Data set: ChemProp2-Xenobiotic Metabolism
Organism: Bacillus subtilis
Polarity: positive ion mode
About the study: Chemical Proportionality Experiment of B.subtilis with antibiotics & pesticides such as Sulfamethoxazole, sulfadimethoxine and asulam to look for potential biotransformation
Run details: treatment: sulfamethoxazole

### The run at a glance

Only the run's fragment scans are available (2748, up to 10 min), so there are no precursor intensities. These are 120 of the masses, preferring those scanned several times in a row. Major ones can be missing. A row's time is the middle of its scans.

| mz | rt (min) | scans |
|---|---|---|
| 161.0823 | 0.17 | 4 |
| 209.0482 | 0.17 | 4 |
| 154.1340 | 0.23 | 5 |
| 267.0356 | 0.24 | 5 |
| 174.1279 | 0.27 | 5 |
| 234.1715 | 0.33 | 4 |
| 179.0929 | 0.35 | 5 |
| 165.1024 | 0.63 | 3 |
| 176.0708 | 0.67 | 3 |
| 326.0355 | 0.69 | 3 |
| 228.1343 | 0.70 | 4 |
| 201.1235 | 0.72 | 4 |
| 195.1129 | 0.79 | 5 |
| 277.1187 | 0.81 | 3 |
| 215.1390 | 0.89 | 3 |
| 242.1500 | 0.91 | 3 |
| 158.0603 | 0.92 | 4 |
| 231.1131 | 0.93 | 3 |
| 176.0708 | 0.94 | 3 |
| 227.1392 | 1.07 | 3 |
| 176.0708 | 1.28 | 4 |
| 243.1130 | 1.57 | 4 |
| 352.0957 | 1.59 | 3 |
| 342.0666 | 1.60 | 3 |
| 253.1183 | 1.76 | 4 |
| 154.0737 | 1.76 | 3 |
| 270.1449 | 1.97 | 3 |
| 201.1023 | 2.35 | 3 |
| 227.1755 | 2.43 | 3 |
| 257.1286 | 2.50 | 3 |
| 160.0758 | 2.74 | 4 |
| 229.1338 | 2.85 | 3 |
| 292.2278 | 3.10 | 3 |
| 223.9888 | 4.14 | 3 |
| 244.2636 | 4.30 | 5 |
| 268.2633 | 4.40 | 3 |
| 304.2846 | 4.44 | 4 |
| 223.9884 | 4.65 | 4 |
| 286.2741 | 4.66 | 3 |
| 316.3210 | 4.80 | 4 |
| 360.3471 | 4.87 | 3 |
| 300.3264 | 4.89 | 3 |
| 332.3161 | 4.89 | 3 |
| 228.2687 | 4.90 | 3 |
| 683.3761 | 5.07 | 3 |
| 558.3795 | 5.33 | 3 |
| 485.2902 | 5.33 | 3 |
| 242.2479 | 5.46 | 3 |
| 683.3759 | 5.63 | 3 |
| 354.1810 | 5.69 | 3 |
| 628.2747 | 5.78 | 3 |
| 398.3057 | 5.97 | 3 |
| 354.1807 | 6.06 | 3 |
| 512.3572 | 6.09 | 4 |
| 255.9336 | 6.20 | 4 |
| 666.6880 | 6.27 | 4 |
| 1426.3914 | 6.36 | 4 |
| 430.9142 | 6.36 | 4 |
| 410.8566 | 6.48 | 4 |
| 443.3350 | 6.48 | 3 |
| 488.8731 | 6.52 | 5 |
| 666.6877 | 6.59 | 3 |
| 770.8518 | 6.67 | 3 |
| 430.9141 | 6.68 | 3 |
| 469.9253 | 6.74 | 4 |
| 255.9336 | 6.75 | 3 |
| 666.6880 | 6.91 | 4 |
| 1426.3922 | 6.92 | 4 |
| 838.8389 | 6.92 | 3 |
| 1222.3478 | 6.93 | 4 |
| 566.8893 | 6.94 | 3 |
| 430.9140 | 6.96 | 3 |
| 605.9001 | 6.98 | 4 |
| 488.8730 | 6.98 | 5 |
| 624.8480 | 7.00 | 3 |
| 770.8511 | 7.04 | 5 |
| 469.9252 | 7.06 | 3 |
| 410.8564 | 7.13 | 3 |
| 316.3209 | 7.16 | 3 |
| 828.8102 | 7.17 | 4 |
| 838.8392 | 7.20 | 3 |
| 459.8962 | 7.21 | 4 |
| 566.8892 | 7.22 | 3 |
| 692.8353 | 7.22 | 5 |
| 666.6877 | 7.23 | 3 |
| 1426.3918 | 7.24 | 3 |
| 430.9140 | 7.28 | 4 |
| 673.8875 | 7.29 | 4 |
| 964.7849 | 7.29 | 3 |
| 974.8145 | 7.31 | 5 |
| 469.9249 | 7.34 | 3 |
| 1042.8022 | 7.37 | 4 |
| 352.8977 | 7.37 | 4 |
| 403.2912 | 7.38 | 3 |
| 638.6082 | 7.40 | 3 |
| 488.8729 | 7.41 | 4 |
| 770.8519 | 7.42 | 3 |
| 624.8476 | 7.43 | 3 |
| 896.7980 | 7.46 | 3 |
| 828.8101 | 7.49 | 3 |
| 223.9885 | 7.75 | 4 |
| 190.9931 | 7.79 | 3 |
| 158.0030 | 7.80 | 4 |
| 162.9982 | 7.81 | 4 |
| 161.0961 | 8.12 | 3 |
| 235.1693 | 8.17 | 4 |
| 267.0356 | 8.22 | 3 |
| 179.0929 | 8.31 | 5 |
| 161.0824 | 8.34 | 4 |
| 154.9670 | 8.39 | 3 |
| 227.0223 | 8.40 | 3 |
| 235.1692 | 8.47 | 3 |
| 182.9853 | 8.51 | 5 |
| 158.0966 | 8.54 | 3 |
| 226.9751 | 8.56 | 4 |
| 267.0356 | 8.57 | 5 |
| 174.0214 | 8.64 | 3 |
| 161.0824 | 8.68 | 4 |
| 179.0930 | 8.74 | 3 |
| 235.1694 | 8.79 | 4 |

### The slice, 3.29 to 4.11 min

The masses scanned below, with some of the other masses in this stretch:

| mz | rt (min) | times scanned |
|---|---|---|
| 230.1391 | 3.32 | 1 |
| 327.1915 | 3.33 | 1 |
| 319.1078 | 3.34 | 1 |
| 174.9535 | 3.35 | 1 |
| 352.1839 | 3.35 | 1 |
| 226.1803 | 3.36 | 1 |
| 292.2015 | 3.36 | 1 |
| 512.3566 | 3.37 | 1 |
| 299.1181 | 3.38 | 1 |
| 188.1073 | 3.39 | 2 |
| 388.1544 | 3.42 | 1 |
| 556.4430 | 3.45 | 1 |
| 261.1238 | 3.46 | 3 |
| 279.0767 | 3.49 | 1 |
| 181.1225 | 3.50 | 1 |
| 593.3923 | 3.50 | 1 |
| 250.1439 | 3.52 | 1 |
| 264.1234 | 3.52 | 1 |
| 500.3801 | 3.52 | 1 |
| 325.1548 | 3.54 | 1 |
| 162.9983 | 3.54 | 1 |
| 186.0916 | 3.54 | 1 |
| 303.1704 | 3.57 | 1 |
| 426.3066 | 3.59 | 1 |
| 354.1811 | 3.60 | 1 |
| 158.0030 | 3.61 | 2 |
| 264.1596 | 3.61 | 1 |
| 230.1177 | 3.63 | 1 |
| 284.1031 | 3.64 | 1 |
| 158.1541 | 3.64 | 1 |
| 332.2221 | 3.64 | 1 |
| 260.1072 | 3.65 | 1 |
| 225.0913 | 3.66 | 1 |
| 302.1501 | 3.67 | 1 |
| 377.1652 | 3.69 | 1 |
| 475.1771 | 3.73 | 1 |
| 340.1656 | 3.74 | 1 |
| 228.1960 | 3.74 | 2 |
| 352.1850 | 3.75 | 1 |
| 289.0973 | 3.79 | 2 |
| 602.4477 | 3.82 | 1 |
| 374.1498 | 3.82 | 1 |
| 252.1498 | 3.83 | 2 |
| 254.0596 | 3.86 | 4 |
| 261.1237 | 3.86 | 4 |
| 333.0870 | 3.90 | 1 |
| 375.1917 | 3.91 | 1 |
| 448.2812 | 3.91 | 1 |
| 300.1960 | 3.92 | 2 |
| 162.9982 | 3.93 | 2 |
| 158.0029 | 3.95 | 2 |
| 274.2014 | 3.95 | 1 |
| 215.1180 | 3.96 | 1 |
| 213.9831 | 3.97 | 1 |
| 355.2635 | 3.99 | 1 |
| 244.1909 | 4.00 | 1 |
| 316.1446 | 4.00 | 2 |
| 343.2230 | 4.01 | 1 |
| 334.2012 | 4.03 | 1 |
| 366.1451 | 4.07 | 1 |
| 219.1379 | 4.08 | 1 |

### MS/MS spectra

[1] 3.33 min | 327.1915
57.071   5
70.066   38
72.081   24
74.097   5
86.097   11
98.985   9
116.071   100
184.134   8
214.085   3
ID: Likely formula C16H26N2O5 ([M+H]+, ion C16H27N2O5+). Likely class: Carboxylic acids and derivatives.
Structure candidates for C16H26N2O5 [M+H]+, most likely first: CC(C)CC(=O)C(=O)NC(C(=O)N1CCCC1C(=O)O)C(C)C (in silico) (7%) | CCC(C)C(=O)C(=O)NC(C(=O)N1CCCC1C(=O)O)C(C)C (in silico) (5%) | something else (88%)
Peak formulas, by exact mass: 184.134 C10H18NO2+ | 116.071 C5H10NO2+ | 86.097 C5H12N+ | 74.097 C4H12N+ | 72.081 C4H10N+ | 70.066 C4H8N+ | 57.071 C4H9+

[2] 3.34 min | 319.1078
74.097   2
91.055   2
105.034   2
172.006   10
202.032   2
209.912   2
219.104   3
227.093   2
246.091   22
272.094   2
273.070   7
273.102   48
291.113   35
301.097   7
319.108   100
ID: Likely formula C19H14N2O3 ([M+H]+, ion C19H15N2O3+).

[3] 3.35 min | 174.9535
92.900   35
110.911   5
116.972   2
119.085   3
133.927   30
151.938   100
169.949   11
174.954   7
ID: Likely inorganic or metal-containing ion.

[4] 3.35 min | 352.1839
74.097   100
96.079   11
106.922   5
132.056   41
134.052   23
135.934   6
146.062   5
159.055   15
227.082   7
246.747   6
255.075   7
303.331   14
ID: Fragments with one fitting formula: 132.056 C7H6N3+, 74.097 C4H12N+.

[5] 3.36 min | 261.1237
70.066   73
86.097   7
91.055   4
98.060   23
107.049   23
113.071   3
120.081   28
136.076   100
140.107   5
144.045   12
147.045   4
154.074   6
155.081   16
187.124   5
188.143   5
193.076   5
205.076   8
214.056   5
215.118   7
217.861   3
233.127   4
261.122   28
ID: Likely cyclo(tyrosyl-prolyl), O=C1NC(Cc2ccc(O)cc2)C(=O)N2CCCC12 or a close isomer (C14H16N2O3, [M+H]+). Likely class: Carboxylic acids and derivatives.
Peak formulas, by exact mass: 261.122 C14H17N2O3+ (precursor) | 215.118 C13H15N2O+ (CH2O2 lost) | 193.076 C13H9N2+ | 187.124 C12H15N2+ (C2H2O3 lost) | 155.081 C7H11N2O2+ | 144.045 C9H6NO+ | 140.107 C8H14NO+ | 136.076 C8H10NO+ | 120.081 C8H10N+ | 107.049 C7H7O+ | 98.060 C5H8NO+ | 91.055 C7H7+ | 86.097 C5H12N+ | 70.066 C4H8N+

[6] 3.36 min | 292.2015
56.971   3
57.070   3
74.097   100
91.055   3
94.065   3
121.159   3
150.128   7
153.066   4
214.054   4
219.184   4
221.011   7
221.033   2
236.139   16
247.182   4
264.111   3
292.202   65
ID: Tentative composition C16H26N3O2+.
Peak formulas, by exact mass: 292.202 C16H26N3O2+ (precursor) | 247.182 C15H23N2O+ (CH3NO lost) | 236.139 C12H18N3O2+ (C4H8 lost) | 150.128 C10H16N+ | 74.097 C4H12N+

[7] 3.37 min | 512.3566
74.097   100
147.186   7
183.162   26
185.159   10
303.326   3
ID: Fragments with one fitting formula: 74.097 C4H12N+. Candidate ion formulas, none certain: C26H51NNaO7+ 0.13.

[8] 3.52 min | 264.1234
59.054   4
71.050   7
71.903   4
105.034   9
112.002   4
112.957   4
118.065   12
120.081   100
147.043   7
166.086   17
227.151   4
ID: Likely formula C14H17NO4 ([M+H]+, ion C14H18NO4+). Likely class: Carboxylic acids and derivatives.
Structure candidates for C14H17NO4 [M+H]+, most likely first: 2-(2-oxopentanoylamino)-3-phenylpropanoic acid, CCCC(=O)C(=O)NC(Cc1ccccc1)C(=O)O (6%) | CC(C)C(=O)C(=O)NC(Cc1ccccc1)C(=O)O (in silico) (5%) | 2-(4-oxopentanoylamino)-3-phenylpropanoic acid, CC(=O)CCC(=O)NC(Cc1ccccc1)C(=O)O (4%) | something else (85%)
Peak formulas, by exact mass: 166.086 C9H12NO2+ (C5H6O2 lost) | 147.043 C9H7O2+ | 120.081 C8H10N+ | 118.065 C8H8N+ | 105.034 C7H5O+ | 71.050 C4H7O+

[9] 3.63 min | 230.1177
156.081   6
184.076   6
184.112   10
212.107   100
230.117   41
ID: Composition C14H16NO2+; not identified further.
Peak formulas, by exact mass: 230.117 C14H16NO2+ (precursor) | 212.107 C14H14NO+ (H2O lost) | 184.112 C13H14N+ (CH2O2 lost) | 184.076 C12H10NO+ (C2H6O lost) | 156.081 C11H10N+ (C3H6O2 lost)

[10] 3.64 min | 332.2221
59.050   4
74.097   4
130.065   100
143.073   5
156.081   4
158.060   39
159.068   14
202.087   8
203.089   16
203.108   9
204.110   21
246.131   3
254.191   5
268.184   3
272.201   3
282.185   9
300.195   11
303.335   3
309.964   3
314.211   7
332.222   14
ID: Composition C20H30NO3+; not identified further.
Peak formulas, by exact mass: 332.222 C20H30NO3+ (precursor) | 314.211 C20H28NO2+ (H2O lost) | 254.191 C18H24N+ (C2H6O3 lost) | 203.108 C13H15O2+ | 202.087 C12H12NO2+ | 159.068 C10H9NO+• | 158.060 C10H8NO+ | 156.081 C11H10N+ | 130.065 C9H8N+ | 74.097 C4H12N+

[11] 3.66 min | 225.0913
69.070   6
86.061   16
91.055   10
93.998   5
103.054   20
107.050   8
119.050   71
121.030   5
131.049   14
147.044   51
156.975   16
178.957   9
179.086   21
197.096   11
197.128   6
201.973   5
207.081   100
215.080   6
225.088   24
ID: Tentatively 4-Hydroxychalcone, O=C(C=Cc1ccc(O)cc1)c1ccccc1 or a related isomer (C15H12O2, [M+H]+).
Structure candidates for C15H12O2 [M+H]+, most likely first: 4-Hydroxychalcone, O=C(C=Cc1ccc(O)cc1)c1ccccc1 (11%) | 3-methyl-3-phenyl-1-benzofuran-2-one, CC1(c2ccccc2)C(=O)Oc2ccccc21 (4%) | 3-(3-hydroxyphenyl)-1-phenylprop-2-en-1-one, O=C(C=Cc1cccc(O)c1)c1ccccc1 (3%) | something else (82%)
Peak formulas, by exact mass: 207.081 C15H11O+ (H2O lost) | 197.096 C14H13O+ (CO lost) | 179.086 C14H11+ (CH2O2 lost) | 147.044 C9H7O2+ (C6H6 lost) | 131.049 C9H7O+ (C6H6O lost) | 121.030 C7H5O2+ | 119.050 C8H7O+ | 107.050 C7H7O+ | 103.054 C8H7+ | 91.055 C7H7+

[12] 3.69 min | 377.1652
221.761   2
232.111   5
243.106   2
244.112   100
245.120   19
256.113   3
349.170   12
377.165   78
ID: Level 4: C26H20N2O | [M+H]+.
Peak formulas, by exact mass: 377.165 C26H21N2O+ (precursor) | 349.170 C25H21N2+ (CO lost) | 245.120 C18H15N+• | 244.112 C18H14N+

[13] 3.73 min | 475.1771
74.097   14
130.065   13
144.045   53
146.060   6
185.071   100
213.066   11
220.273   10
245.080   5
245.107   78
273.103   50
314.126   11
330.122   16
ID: Fragments with one fitting formula: 130.065 C9H8N+, 74.097 C4H12N+.

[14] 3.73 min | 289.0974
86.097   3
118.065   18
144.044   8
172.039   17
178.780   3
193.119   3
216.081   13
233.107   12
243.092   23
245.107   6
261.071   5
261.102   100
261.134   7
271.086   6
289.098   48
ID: Likely formula C18H12N2O2 ([M+H]+, ion C18H13N2O2+). Likely class: Indoles and derivatives.
Structure candidates for C18H12N2O2 [M+H]+, most likely first: 2-(3-formyl-1H-indol-2-yl)-1H-indole-3-carbaldehyde, O=Cc1c(-c2[nH]c3ccccc3c2C=O)[nH]c2ccccc12 (11%) | O=CC(=C1C(=O)Nc2ccccc21)c1c[nH]c2ccccc12 (in silico) (8%) | 1,2-Bis(1H-indol-3-yl)ethane-1,2-dione, O=C(C(=O)c1c[nH]c2ccccc12)c1c[nH]c2ccccc12 (4%) | something else (77%)
Peak formulas, by exact mass: 289.098 C18H13N2O2+ (precursor) | 261.102 C17H13N2O+ (CO lost) | 245.107 C17H13N2+ (CO2 lost) | 243.092 C17H11N2+ (CH2O2 lost) | 233.107 C16H13N2+ (C2O2 lost) | 216.081 C16H10N+ (C2H3NO2 lost) | 172.039 C10H6NO2+ | 144.044 C9H6NO+ | 118.065 C8H8N+

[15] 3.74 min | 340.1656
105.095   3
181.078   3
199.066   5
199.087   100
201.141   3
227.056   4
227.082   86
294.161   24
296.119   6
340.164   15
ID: Tentatively Cc1nc(C(=O)NC(CC(C)C)C(=O)O)cc2c1[nH]c1ccccc12 or a related isomer (C19H21N3O3, [M+H]+). Likely class: Harmala alkaloids.
Peak formulas, by exact mass: 340.164 C19H22N3O3+ (precursor) | 294.161 C18H20N3O+ (CH2O2 lost) | 227.082 C13H11N2O2+ | 199.087 C12H11N2O+

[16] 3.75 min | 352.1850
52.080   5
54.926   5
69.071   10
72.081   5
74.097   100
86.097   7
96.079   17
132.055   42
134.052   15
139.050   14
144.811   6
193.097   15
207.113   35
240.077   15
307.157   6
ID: Fragments with one fitting formula: 139.050 C6H7N2O2+, 86.097 C5H12N+.

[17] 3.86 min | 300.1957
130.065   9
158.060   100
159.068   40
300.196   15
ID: Composition C19H26NO2+; not identified further.
Peak formulas, by exact mass: 300.196 C19H26NO2+ (precursor) | 159.068 C10H9NO+• | 158.060 C10H8NO+ | 130.065 C9H8N+

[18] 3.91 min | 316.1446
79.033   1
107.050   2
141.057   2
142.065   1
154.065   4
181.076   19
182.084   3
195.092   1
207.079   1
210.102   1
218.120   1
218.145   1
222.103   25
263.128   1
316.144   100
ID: Likely formula C20H17N3O ([M+H]+, ion C20H18N3O+).
Peak formulas, by exact mass: 316.144 C20H18N3O+ (precursor) | 222.103 C14H12N3+ (C6H6O lost) | 182.084 C12H10N2+• | 181.076 C12H9N2+ | 154.065 C11H8N+ | 107.050 C7H7O+

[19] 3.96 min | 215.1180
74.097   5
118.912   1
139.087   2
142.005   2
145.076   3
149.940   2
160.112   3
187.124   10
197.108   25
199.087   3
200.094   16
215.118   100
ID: Likely formula C13H14N2O ([M+H]+, ion C13H15N2O+).
Structure candidates for C13H14N2O [M+H]+, most likely first: 3,3,5-trimethyl-1,7-dihydropyrrolo[3,2-f]indol-2-one, Cc1c[nH]c2cc3c(cc12)C(C)(C)C(=O)N3 (16%) | CC1(C)C(=O)c2ccc(C#N)nc2C1(C)C (3%) | something else (81%)
Peak formulas, by exact mass: 215.118 C13H15N2O+ (precursor) | 200.094 C12H12N2O+• | 199.087 C12H11N2O+ (CH4 lost) | 197.108 C13H13N2+ (H2O lost) | 187.124 C12H15N2+ (CO lost) | 160.112 C11H14N+ (C2HNO lost) | 145.076 C9H9N2+ (C4H6O lost) | 139.087 C7H11N2O+ (C6H4 lost)

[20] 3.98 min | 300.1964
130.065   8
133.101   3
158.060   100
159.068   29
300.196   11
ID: Composition C19H26NO2+; not identified further.
Peak formulas, by exact mass: 300.196 C19H26NO2+ (precursor) | 159.068 C10H9NO+• | 158.060 C10H8NO+ | 130.065 C9H8N+

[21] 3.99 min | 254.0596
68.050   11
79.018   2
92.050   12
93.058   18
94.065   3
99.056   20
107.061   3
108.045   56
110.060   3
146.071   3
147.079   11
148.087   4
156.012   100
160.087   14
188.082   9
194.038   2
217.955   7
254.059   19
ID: Likely formula C10H11N3O3S ([M+H]+, ion C10H12N3O3S+). Likely class: Benzene and substituted derivatives.
Peak formulas, by exact mass: 254.059 C10H12N3O3S+ (precursor) | 188.082 C10H10N3O+ (H2O2S lost) | 160.087 C9H10N3+ (CH2O3S lost) | 156.012 C6H6NO2S+ (C4H6N2O lost) | 147.079 C8H9N3+• | 108.045 C6H6NO+ | 99.056 C4H7N2O+ | 93.058 C6H7N+• | 92.050 C6H6N+ | 68.050 C4H6N+

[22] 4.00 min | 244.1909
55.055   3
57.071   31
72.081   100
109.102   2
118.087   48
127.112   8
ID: Likely formula C13H25NO3 ([M+H]+, ion C13H26NO3+). Likely class: Carboxylic acids and derivatives.
Structure candidates for C13H25NO3 [M+H]+, most likely first: 2-(octanoylamino)pentanoic acid, CCCCCCCC(=O)NC(CCC)C(=O)O (43%) | Val-C8:0, CCCCCCCC(=O)NC(C(=O)O)C(C)C (11%) | something else (46%)
Peak formulas, by exact mass: 127.112 C8H15O+ | 118.087 C5H12NO2+ | 72.081 C4H10N+ | 57.071 C4H9+

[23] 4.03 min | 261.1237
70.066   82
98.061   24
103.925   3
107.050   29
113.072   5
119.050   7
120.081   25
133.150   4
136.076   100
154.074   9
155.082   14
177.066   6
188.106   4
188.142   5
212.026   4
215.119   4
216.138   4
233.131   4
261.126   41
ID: [M+H]+, C14H16N2O3, O=C1C(Cc2ccc(O)cc2)N=C(O)C2CCCN12, cyclo(tyrosyl-prolyl) [level 2]. Compound class: Carboxylic acids and derivatives.
Peak formulas, by exact mass: 261.126 C14H17N2O3+ (precursor) | 155.082 C7H11N2O2+ | 136.076 C8H10NO+ tyrosine immonium | 119.050 C8H7O+ | 113.072 C5H9N2O+ | 107.050 C7H7O+ hydroxybenzyl | 98.061 C5H8NO+ | 70.066 C4H8N+ pyrrolinium (proline/pyrrolidine immonium)

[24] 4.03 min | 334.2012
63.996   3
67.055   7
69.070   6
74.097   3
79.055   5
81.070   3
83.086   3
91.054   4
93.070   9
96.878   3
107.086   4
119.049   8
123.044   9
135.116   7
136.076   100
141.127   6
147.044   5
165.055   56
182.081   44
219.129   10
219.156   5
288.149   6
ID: Likely formula C19H27NO4 ([M+H]+, ion C19H28NO4+). Likely class: Carboxylic acids and derivatives.
Peak formulas, by exact mass: 182.081 C9H12NO3+ | 165.055 C9H9O3+ | 147.044 C9H7O2+ | 141.127 C9H17O+ | 136.076 C8H10NO+ | 135.116 C10H15+ | 123.044 C7H7O2+ | 119.049 C8H7O+ | 93.070 C7H9+ | 79.055 C6H7+ | 69.070 C5H9+ | 67.055 C5H7+

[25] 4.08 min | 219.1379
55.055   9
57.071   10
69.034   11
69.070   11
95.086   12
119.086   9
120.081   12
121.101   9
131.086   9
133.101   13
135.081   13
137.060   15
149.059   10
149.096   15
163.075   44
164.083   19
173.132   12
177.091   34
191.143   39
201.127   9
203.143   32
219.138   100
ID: The ion is best explained as C14H19O2+.
Peak formulas, by exact mass: 219.138 C14H19O2+ (precursor) | 201.127 C14H17O+ (H2O lost) | 191.143 C13H19O+ (CO lost) | 177.091 C11H13O2+ (C3H6 lost) | 173.132 C13H17+ (CH2O2 lost) | 164.083 C10H12O2+• | 163.075 C10H11O2+ (C4H8 lost) | 149.096 C10H13O+ (C4H6O lost) | 149.059 C9H9O2+ (C5H10 lost) | 137.060 C8H9O2+ (C6H10 lost) | 135.081 C9H11O+ (C5H8O lost) | 133.101 C10H13+ (C4H6O2 lost) | 131.086 C10H11+ (C4H8O2 lost) | 121.101 C9H13+ (C5H6O2 lost) | 119.086 C9H11+ | 95.086 C7H11+ | 69.070 C5H9+ | 69.034 C4H5O+ | 57.071 C4H9+ | 55.055 C4H7+

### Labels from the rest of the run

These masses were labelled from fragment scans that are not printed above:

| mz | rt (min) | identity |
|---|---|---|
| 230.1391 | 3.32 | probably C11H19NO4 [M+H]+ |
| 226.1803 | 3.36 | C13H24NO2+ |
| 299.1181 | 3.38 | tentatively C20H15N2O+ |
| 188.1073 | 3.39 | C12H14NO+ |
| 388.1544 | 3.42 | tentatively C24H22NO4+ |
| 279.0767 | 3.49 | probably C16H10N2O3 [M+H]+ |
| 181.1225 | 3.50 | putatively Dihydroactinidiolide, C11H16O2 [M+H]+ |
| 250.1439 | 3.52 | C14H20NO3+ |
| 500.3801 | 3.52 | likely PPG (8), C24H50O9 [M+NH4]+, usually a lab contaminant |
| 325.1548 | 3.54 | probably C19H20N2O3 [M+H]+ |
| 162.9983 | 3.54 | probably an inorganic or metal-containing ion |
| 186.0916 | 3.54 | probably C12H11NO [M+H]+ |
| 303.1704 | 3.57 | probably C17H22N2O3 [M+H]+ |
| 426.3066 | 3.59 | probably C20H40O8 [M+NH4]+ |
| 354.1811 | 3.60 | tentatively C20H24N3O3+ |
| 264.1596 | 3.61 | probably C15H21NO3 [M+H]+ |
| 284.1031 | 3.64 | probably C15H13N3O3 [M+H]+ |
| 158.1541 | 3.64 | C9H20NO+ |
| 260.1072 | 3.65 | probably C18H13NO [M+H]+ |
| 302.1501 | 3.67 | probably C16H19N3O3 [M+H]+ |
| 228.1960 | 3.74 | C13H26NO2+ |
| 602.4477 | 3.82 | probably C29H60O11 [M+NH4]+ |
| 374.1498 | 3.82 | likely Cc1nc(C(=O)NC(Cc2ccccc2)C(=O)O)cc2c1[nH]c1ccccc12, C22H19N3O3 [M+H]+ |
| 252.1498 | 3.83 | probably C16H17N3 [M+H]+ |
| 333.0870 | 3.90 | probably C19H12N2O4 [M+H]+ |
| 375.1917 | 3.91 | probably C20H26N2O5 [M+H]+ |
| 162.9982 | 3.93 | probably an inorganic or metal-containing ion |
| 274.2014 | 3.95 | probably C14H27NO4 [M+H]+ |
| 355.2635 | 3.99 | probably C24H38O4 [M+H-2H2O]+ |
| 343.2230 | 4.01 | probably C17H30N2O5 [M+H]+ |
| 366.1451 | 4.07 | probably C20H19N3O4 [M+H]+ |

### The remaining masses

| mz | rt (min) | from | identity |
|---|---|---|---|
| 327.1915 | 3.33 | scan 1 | probably C16H26N2O5 [M+H]+ |
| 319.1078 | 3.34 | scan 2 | probably C19H14N2O3 [M+H]+ |
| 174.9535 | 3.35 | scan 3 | probably an inorganic or metal-containing ion |
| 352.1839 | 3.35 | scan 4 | no label |
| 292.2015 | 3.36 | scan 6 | tentatively C16H26N3O2+ |
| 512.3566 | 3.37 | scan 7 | no label |
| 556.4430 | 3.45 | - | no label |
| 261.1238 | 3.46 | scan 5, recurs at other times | likely cyclo(tyrosyl-prolyl) or an isomer, C14H16N2O3 [M+H]+ (perhaps background, or a peak's tail) |
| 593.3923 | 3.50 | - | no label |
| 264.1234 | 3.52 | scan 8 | probably C14H17NO4 [M+H]+ |
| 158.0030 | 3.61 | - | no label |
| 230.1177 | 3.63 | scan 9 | C14H16NO2+ |
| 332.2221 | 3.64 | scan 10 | C20H30NO3+ |
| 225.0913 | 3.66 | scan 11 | tentatively 4-Hydroxychalcone or an isomer, C15H12O2 [M+H]+ |
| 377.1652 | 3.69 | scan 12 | probably C26H20N2O [M+H]+ |
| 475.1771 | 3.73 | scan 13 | no label |
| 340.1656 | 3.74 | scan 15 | tentatively Cc1nc(C(=O)NC(CC(C)C)C(=O)O)cc2c1[nH]c1ccccc12 or an isomer, C19H21N3O3 [M+H]+ |
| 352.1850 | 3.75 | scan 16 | no label |
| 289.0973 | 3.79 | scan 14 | probably C18H12N2O2 [M+H]+ |
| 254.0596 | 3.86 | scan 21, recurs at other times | probably C10H11N3O3S [M+H]+ (perhaps background, or a peak's tail) |
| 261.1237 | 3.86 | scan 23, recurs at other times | putatively cyclo(tyrosyl-prolyl), C14H16N2O3 [M+H]+ (perhaps background, or a peak's tail) |
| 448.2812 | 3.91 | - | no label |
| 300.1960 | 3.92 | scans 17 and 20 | C19H26NO2+ |
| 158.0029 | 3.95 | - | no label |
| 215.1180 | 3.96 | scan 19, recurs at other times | probably C13H14N2O [M+H]+ (perhaps background, or a peak's tail) |
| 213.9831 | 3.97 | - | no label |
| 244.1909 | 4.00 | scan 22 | probably C13H25NO3 [M+H]+ |
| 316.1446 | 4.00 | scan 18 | probably C20H17N3O [M+H]+ |
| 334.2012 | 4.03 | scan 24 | probably C19H27NO4 [M+H]+ |
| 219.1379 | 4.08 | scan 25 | C14H19O2+ |